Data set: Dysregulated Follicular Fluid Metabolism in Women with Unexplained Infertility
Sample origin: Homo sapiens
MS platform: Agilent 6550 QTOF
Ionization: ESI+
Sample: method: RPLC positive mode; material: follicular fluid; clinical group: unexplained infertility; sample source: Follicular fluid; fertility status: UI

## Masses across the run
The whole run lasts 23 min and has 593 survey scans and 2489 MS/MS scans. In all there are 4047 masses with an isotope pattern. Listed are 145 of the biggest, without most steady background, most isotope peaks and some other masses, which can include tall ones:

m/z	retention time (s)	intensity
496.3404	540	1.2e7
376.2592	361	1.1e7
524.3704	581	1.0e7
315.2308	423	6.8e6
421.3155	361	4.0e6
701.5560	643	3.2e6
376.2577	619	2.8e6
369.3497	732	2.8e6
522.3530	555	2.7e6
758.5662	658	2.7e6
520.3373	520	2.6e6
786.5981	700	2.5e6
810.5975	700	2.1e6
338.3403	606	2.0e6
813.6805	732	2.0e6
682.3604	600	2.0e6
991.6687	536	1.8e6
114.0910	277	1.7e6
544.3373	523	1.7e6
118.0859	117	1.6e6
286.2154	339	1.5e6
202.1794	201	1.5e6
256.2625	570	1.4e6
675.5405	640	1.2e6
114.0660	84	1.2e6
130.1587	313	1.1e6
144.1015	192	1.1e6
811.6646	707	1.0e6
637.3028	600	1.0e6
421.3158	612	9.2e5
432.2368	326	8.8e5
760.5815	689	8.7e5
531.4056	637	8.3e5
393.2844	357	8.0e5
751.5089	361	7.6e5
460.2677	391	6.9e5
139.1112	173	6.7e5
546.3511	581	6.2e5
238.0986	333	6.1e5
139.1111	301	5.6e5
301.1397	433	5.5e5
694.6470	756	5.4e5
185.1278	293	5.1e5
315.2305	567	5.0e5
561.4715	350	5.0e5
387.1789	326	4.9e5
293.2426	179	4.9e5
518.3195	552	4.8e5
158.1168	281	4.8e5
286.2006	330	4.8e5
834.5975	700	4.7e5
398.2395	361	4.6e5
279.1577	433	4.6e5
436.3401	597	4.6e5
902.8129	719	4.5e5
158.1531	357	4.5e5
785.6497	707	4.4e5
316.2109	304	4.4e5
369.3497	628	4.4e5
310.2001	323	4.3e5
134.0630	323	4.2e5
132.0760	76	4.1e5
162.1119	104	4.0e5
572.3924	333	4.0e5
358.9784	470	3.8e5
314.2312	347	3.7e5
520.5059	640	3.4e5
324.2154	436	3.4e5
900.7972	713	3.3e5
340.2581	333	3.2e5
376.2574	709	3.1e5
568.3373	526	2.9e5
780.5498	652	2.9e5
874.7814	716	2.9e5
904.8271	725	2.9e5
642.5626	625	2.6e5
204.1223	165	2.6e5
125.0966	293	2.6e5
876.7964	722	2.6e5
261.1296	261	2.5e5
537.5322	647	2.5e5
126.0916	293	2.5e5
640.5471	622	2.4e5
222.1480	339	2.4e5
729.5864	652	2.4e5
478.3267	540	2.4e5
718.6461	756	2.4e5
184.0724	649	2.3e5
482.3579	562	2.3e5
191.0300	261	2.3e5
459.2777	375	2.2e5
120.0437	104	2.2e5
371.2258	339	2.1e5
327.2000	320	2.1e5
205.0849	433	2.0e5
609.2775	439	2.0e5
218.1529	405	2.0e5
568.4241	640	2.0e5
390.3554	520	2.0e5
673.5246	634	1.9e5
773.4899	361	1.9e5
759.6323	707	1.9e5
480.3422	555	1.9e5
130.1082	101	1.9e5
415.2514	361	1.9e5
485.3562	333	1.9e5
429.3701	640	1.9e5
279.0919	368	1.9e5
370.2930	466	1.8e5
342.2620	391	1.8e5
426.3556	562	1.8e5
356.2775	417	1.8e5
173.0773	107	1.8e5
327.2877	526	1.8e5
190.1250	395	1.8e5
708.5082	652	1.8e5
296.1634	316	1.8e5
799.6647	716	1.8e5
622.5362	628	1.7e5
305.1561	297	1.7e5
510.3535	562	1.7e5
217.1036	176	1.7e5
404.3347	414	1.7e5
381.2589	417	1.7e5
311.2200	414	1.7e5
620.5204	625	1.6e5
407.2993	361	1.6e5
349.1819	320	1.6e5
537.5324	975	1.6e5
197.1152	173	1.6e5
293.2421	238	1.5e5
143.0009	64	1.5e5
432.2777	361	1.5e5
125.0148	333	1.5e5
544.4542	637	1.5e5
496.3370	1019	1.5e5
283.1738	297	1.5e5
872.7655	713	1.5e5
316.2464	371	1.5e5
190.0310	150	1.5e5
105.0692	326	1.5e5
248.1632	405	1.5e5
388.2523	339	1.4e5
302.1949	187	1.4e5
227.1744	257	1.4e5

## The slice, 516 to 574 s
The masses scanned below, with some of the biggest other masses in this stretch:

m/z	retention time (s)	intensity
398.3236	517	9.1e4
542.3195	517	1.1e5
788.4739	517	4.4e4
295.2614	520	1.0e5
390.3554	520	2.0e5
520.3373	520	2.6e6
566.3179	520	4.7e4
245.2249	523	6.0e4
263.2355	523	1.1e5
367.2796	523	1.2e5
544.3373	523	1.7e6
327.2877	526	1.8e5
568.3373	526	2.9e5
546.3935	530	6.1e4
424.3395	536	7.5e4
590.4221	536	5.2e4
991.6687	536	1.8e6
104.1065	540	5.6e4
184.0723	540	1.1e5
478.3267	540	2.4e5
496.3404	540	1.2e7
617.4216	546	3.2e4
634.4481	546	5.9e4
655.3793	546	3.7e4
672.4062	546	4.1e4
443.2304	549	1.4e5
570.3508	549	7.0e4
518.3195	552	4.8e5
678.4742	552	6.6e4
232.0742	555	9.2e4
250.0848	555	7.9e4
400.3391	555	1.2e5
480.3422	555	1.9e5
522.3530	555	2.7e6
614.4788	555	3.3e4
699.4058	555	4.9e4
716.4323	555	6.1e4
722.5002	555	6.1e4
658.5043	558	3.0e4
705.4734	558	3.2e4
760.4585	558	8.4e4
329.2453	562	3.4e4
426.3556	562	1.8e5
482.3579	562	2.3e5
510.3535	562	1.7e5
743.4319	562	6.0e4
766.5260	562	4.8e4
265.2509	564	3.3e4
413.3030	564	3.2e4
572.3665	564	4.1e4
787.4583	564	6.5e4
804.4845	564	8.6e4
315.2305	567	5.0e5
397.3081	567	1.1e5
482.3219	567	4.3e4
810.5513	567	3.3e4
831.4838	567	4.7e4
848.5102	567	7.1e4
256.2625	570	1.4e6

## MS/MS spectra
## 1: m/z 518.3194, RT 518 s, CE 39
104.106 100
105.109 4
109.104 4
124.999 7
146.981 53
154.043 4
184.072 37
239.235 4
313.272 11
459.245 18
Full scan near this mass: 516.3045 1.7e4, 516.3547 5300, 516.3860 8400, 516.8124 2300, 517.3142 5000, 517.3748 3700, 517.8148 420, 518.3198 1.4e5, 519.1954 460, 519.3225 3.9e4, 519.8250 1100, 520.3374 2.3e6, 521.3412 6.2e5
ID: [M+Na]+ of LPC 16:0, C24H50NO7P.
Annotated peaks: 104.106: C5H14NO+; 146.981: C2H5NaO4P+; 239.235: C16H31O+; 313.272: C19H37O3+; 459.245: C21H41NaO7P+

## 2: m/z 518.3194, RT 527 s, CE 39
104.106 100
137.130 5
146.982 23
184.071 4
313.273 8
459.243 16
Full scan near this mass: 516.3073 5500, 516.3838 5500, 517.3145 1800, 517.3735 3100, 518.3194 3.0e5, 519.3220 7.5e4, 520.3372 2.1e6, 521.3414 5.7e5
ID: [M+Na]+ of LPC 16:0, C24H50NO7P; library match, given at the level the spectrum supports. Branching and the place of the chain on the backbone are not determined.
Annotated peaks: 104.106: C5H14NO+

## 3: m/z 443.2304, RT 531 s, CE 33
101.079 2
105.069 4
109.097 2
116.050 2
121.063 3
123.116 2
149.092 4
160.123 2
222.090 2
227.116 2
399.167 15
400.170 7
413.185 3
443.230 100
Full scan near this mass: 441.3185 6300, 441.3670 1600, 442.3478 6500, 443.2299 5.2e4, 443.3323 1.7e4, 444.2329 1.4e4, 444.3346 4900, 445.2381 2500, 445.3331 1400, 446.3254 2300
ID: Composition C28H31N2O3+; not identified further.
Annotated peaks: 105.069: C8H9+; 123.116: C9H15+; 160.123: C12H16+•; 222.090: C15H12NO+; 227.116: C14H15N2O+; 399.167: C25H23N2O3+; 413.185: C26H25N2O3+; 443.230: C28H31N2O3+ precursor

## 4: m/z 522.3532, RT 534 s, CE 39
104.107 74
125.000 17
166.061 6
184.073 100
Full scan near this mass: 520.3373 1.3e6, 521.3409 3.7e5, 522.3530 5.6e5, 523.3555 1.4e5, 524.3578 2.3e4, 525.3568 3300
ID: Level 3: LPC 18:1 | C26H52NO7P | [M+H]+. The chain is known only by its carbons and double bonds.
Annotated peaks: 104.107: C5H14NO+; 125.000: C2H6O4P+; 166.061: C5H13NO3P+; 184.073: C5H15NO4P+

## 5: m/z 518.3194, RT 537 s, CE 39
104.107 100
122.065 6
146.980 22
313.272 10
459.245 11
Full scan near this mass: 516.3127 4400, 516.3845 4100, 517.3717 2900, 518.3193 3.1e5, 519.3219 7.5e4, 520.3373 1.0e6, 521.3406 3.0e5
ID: Likely the lipid LPC 16:0 (C24H50NO7P, [M+Na]+).
Annotated peaks: 104.107: C5H14NO+; 313.272: C19H37O3+; 459.245: C21H41NaO7P+

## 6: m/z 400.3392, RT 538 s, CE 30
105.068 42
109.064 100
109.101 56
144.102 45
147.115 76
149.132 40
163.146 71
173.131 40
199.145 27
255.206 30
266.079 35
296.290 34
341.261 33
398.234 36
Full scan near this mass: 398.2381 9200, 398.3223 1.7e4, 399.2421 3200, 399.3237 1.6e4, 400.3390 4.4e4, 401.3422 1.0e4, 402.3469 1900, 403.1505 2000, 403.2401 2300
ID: Tentative composition C23H46NO4+. This scan alone may not settle the call.

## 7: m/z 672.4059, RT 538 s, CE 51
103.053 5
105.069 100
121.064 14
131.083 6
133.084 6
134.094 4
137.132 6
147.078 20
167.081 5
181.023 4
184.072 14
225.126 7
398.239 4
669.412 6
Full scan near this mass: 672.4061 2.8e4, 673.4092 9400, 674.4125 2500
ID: Composition C33H63KNO10+; not identified further. This ion alone may not settle the call.
Annotated peaks: 103.053: C8H7+; 105.069: C8H9+; 121.064: C8H9O+; 137.132: C10H17+; 184.072: C7H15KNO2+; 225.126: C16H17O+

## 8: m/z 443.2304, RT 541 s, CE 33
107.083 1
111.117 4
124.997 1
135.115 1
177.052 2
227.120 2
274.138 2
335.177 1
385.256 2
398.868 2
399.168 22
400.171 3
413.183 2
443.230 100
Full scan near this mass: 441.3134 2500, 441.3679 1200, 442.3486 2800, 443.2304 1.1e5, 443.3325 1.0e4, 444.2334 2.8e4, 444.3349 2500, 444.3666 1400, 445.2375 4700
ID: Composition C28H31N2O3+; not identified further. This scan alone may not settle the call.
Annotated peaks: 111.117: C8H15+; 124.997: C4HN2O3+; 335.177: C26H23+; 399.168: C25H23N2O3+; 413.183: C26H25N2O3+; 443.230: C28H31N2O3+ precursor

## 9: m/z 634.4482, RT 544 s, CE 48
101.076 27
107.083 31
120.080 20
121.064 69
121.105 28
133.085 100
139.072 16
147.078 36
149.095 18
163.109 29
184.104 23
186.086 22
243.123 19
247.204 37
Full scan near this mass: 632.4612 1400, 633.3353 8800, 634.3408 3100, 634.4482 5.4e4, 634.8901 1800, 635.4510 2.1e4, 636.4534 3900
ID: Composition C33H64NO10+; not identified further. This scan alone may not settle the call.

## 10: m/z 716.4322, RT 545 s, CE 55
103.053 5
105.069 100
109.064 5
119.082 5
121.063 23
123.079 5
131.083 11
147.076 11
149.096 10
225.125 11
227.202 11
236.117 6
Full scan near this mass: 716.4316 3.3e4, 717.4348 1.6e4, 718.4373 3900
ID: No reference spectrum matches. No confident formula. By mass alone: 149.096 C10H13O+, 109.064 C7H9O+, 105.069 C8H9+.

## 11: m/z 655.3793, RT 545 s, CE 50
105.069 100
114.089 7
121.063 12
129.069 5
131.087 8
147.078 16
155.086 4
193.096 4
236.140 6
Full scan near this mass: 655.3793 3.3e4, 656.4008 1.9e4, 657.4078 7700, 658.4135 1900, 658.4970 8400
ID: Elutes with scan 9, and the two masses fit one molecule, C33H60O10, as [M+NH4]+ there and [M+K]+ here. Likely Nonoxynol-9, CCCCCCCCCc1ccc(OCCOCCOCCOCCOCCOCCOCCOCCOCCO)cc1 (C33H60O10, [M+K]+). Class: Phenol ethers. This ion alone may not settle the call.
Annotated peaks: 105.069: C8H9+; 129.069: C10H9+

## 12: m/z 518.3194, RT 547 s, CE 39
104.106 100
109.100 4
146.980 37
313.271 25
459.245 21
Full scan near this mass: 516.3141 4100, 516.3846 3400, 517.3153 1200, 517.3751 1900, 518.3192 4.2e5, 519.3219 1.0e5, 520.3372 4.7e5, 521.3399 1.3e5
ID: [M+Na]+ of LPC 16:0, C24H50NO7P.
Annotated peaks: 104.106: C5H14NO+; 109.100: C8H13+; 146.980: C2H5NaO4P+; 313.271: C19H37O3+; 459.245: C21H41NaO7P+

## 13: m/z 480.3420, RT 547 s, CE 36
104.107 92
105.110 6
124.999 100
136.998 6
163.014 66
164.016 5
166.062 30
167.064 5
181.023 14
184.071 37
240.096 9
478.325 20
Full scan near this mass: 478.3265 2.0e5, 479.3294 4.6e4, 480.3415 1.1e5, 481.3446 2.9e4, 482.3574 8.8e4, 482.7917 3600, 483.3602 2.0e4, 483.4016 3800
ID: C24H50NO6P, [M+H]+: LPC O-16:1 or an isomer (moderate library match). The chain is known only by its carbons and double bonds. (ether lysophosphatidylcholine).
Annotated peaks: 104.107: C5H14NO+; 124.999: C2H6O4P+; 166.062: C5H13NO3P+; 184.071: C5H15NO4P+

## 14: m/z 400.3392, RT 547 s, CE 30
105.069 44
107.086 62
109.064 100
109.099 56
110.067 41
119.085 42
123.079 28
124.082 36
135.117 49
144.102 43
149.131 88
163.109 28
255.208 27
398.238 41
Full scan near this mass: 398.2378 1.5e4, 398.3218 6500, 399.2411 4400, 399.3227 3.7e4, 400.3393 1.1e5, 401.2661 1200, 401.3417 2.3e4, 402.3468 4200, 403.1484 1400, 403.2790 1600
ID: Tentative composition C23H46NO4+. This scan alone may not settle the call.

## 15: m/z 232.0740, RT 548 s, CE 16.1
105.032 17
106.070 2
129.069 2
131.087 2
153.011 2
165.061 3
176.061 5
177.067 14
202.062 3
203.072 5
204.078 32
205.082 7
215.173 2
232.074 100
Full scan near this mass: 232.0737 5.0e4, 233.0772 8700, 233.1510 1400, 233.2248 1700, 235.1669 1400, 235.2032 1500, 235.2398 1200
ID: Composition C16H10NO+; not identified further. This ion alone may not settle the call.

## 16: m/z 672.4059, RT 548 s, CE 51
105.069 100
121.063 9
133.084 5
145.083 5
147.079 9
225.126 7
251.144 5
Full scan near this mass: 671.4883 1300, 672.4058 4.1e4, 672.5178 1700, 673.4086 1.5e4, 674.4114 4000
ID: Tentative composition C38H58NO9+.
Structure candidates for C38H54O9 [M+NH4]+, most likely first: CC(OCCOCCOCCOCCOCCOCCOCCOCCOc1ccc(C(C)c2ccccc2)cc1)c1ccccc1 (in silico): 0.15; something else: 0.85
Annotated peaks: 105.069: C8H9+; 121.063: C8H9O+; 147.079: C10H11O+; 225.126: C16H17O+

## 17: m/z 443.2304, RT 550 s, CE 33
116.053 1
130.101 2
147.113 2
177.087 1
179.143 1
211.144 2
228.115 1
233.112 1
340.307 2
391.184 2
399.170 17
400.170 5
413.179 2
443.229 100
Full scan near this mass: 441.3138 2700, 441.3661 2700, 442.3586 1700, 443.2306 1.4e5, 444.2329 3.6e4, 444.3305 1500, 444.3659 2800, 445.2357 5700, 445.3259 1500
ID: Tentative composition C28H31N2O3+. This spectrum alone may not be enough to confirm it.

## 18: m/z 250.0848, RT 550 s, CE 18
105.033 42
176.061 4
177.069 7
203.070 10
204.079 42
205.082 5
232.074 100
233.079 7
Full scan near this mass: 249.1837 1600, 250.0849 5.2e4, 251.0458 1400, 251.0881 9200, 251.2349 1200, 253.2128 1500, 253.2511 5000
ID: [M+H]+ of C16H11NO2; best candidate, uncertain: 2-Cyano-3,3-diphenylacrylic acid, N#CC(C(=O)O)=C(c1ccccc1)c1ccccc1.
Structure candidates for C16H11NO2 [M+H]+, most likely first: 2-Cyano-3,3-diphenylacrylic acid, N#CC(C(=O)O)=C(c1ccccc1)c1ccccc1: 0.67; something else: 0.33
Annotated peaks: 105.033: C7H5O+; 177.069: C14H9+; 204.079: C15H10N+; 232.074: C16H10NO+

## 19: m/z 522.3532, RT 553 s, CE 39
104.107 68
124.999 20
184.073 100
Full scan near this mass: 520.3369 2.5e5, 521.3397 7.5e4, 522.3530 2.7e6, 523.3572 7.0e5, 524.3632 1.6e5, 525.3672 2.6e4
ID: Level 3: LPC 18:1 | C26H52NO7P | [M+H]+.
Annotated peaks: 104.107: C5H14NO+; 124.999: C2H6O4P+; 184.073: C5H15NO4P+

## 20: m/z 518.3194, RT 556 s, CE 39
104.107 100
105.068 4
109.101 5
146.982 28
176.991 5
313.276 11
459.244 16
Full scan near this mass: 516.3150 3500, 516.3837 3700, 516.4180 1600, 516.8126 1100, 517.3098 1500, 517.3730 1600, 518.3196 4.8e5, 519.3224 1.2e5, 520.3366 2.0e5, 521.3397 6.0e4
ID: C24H50NO7P, [M+Na]+: LPC 16:0 or an isomer (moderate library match). The spectrum gives chain length, not branching or attachment site.
Annotated peaks: 104.107: C5H14NO+; 146.982: C2H5NaO4P+; 313.276: C22H35N+•; 459.244: C21H41NaO7P+

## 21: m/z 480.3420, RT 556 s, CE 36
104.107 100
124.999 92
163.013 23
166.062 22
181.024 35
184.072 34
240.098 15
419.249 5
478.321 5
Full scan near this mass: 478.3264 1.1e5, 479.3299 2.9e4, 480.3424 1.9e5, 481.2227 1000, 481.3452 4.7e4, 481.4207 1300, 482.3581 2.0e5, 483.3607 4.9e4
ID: Level 3: C24H50NO6P | [M+H]+ | LPC O-16:1 or isomer. Double-bond position and branching are not determined. Compound class: ether lysophosphatidylcholine.
Annotated peaks: 104.107: C5H14NO+; 124.999: C2H6O4P+; 166.062: C5H13NO3P+; 181.024: C5H10O5P+; 184.072: C5H15NO4P+; 240.098: C8H19NO5P+

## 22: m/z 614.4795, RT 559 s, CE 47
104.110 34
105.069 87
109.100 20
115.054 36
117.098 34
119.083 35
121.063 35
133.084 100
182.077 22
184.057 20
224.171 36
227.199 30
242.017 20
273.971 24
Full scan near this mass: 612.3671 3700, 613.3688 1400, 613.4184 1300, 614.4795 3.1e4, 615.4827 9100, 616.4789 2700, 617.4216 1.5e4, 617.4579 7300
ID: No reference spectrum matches. No confident formula. By mass alone: 115.054 C9H7+, 109.100 C8H13+, 105.069 C8H9+.

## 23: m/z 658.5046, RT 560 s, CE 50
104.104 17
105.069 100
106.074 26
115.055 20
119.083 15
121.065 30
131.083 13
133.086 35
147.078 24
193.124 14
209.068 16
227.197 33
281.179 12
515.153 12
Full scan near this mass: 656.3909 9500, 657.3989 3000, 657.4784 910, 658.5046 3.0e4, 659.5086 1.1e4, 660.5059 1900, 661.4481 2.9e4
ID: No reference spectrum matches. No confident formula. By mass alone: 133.086 C6H13O3+, 105.069 C8H9+. Possible markers: 133.086 (polyethylene glycol unit).

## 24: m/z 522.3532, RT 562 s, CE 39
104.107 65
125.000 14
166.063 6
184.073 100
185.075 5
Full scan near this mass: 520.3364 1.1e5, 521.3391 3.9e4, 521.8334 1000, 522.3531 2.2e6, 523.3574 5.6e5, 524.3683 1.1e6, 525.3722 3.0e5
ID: [M+H]+ of LPC 18:1, C26H52NO7P (rule-based lipid annotation).
Annotated peaks: 104.107: C5H14NO+; 125.000: C2H6O4P+; 184.073: C5H15NO4P+

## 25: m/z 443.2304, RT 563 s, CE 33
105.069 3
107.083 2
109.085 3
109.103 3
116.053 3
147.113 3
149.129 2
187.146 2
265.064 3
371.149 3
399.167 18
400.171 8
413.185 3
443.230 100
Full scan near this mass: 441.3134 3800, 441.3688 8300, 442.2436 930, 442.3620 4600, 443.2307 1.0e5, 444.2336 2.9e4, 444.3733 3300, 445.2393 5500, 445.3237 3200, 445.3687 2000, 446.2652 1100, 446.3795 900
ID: Composition C28H31N2O3+; not identified further.
Structure candidates for C28H30N2O3 [M+H]+, most likely first: Rhodamine B, CCN(CC)c1ccc2c(-c3ccccc3C(=O)[O-])c3ccc(=[N+](CC)CC)cc-3oc2c1: 0.22; something else: 0.78
Annotated peaks: 105.069: C8H9+; 187.146: C14H19+; 371.149: C24H21NO3+•; 399.167: C25H23N2O3+; 413.185: C26H25N2O3+; 443.230: C28H31N2O3+ precursor

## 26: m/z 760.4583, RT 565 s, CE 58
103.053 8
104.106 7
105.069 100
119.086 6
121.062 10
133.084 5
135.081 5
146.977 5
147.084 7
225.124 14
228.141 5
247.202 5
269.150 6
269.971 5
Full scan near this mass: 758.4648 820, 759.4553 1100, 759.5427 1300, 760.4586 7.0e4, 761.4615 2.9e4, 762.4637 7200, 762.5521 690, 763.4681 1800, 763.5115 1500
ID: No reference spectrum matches. No confident formula. By mass alone: 105.069 C8H9+, 104.106 C5H14NO+, 103.053 C8H7+.

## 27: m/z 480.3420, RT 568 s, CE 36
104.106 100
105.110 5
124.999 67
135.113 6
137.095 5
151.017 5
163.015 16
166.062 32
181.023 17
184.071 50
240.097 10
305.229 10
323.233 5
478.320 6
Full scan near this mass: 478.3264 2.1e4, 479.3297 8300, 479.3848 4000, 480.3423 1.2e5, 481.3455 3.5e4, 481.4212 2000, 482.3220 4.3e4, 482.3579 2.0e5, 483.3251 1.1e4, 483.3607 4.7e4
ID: [M+H]+ of C24H50NO6P. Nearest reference: LPC O-16:1; the fit is partial. The chain is known only by its carbons and double bonds.
Annotated peaks: 104.106: C5H14NO+; 124.999: C2H6O4P+; 166.062: C5H13NO3P+; 240.097: C8H19NO5P+

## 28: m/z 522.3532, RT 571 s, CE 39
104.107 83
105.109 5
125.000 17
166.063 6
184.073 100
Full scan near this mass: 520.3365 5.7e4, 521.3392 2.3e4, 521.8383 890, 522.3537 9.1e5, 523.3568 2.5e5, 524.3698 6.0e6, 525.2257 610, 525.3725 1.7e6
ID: Fragments are those of a lysophosphatidylcholine. Mass fits LPC 18:1, C26H52NO7P, as [M+H]+. Double-bond position and branching are not determined.
Annotated peaks: 104.107: C5H14NO+; 125.000: C2H6O4P+; 184.073: C5H15NO4P+

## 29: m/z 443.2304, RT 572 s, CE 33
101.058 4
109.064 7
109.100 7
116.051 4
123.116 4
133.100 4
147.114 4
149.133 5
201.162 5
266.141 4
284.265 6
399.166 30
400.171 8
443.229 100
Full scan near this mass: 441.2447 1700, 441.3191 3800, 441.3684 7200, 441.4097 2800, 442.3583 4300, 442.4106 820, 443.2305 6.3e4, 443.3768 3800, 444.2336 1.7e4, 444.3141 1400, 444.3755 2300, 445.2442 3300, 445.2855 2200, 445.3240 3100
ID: Tentative composition C28H31N2O3+.
Annotated peaks: 101.058: C5H9O2+; 109.064: C7H9O+; 109.100: C8H13+; 123.116: C9H15+; 133.100: C10H13+; 201.162: C15H21+; 266.141: C17H18N2O+•; 399.166: C25H23N2O3+; 443.229: C28H31N2O3+ precursor

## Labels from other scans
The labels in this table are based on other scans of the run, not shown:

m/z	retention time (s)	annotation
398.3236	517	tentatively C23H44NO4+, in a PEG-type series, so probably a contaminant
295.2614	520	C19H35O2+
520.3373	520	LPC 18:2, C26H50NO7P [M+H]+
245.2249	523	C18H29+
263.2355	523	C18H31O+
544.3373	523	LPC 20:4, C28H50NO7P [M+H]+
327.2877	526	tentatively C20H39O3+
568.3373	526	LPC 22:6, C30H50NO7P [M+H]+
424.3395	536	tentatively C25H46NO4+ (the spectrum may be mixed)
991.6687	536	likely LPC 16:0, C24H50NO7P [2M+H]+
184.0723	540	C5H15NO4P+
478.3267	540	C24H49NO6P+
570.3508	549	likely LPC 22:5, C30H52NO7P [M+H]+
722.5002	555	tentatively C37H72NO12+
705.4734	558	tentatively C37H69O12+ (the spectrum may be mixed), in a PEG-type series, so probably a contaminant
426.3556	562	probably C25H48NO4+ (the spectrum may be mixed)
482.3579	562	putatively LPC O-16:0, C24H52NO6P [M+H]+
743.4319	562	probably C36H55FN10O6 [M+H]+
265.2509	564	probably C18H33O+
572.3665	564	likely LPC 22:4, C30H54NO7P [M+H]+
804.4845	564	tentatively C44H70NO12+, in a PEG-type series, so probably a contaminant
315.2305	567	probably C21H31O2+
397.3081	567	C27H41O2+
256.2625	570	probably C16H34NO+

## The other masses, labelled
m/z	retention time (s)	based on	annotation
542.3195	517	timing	probably [M+Na]+ of the molecule that gives 520.3373 (LPC 18:2)
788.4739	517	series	probably a PEG-type polymer or detergent, in a series 44.026 Da apart in neutral mass
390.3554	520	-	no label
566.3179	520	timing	probably [M+Na]+ of the molecule that gives 544.3373 (LPC 20:4)
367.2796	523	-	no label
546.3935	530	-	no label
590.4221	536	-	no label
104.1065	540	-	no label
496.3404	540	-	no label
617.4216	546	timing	probably [M+H]+ of the molecule that gives 655.3793 (likely Nonoxynol-9), usually a lab contaminant
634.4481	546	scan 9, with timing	probably [M+NH4]+ of the molecule that gives 655.3793 (likely Nonoxynol-9), usually a lab contaminant
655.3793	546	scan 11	likely Nonoxynol-9, C33H60O10 [M+K]+, usually a lab contaminant
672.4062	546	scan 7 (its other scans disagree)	probably C33H63KNO10+, in a PEG-type series, so probably a contaminant
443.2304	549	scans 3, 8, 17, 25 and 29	C28H31N2O3+
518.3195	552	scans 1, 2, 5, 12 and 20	LPC 16:0, C24H50NO7P [M+Na]+
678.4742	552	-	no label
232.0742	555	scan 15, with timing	probably [M+H-H2O]+ of the molecule that gives 250.0848 (tentatively 2-Cyano-3,3-diphenylacrylic acid)
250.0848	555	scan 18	tentatively 2-Cyano-3,3-diphenylacrylic acid, C16H11NO2 [M+H]+
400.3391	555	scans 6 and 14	tentatively C23H46NO4+
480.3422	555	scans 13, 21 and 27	tentatively LPC O-16:1 or an isomer, C24H50NO6P [M+H]+
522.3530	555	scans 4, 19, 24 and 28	LPC 18:1, C26H52NO7P [M+H]+
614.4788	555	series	probably a PEG-type polymer or detergent, in a series 44.026 Da apart in neutral mass
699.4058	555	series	probably a PEG-type polymer or detergent, in a series 44.026 Da apart in neutral mass
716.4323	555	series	probably a PEG-type polymer or detergent, in a series 44.026 Da apart in neutral mass
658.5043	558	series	probably a PEG-type polymer or detergent, in a series 44.026 Da apart in neutral mass
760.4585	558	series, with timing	probably [M+NH4]+ of the molecule that gives 743.4319 (C36H55FN10O6)
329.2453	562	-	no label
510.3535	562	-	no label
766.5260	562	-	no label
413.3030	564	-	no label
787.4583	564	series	probably a PEG-type polymer or detergent, in a series 44.026 Da apart in neutral mass
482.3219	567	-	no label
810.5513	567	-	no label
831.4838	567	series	probably a PEG-type polymer or detergent, in a series 44.026 Da apart in neutral mass
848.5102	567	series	probably a PEG-type polymer or detergent, in a series 44.026 Da apart in neutral mass

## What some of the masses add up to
- At 520 s, 2 masses probably come from one molecule, LPC 18:2 (C26H50NO7P): 520.3373 [M+H]+ and 542.3195 [M+Na]+.
- At 523 s, 2 masses probably come from one molecule, LPC 20:4 (C28H50NO7P): 544.3373 [M+H]+ and 566.3179 [M+Na]+.
- At 546 s, 3 masses probably come from one molecule, likely Nonoxynol-9 (C33H60O10), usually a lab contaminant: 655.3793 [M+K]+, 617.4216 [M+H]+ and 634.4481 [M+NH4]+.
- At 555 s, 2 masses probably come from one molecule, tentatively 2-Cyano-3,3-diphenylacrylic acid (C16H11NO2): 250.0848 [M+H]+ and 232.0742 [M+H-H2O]+.
- At 562 s, 2 masses probably come from one molecule, C36H55FN10O6: 743.4319 [M+H]+ and 760.4585 [M+NH4]+.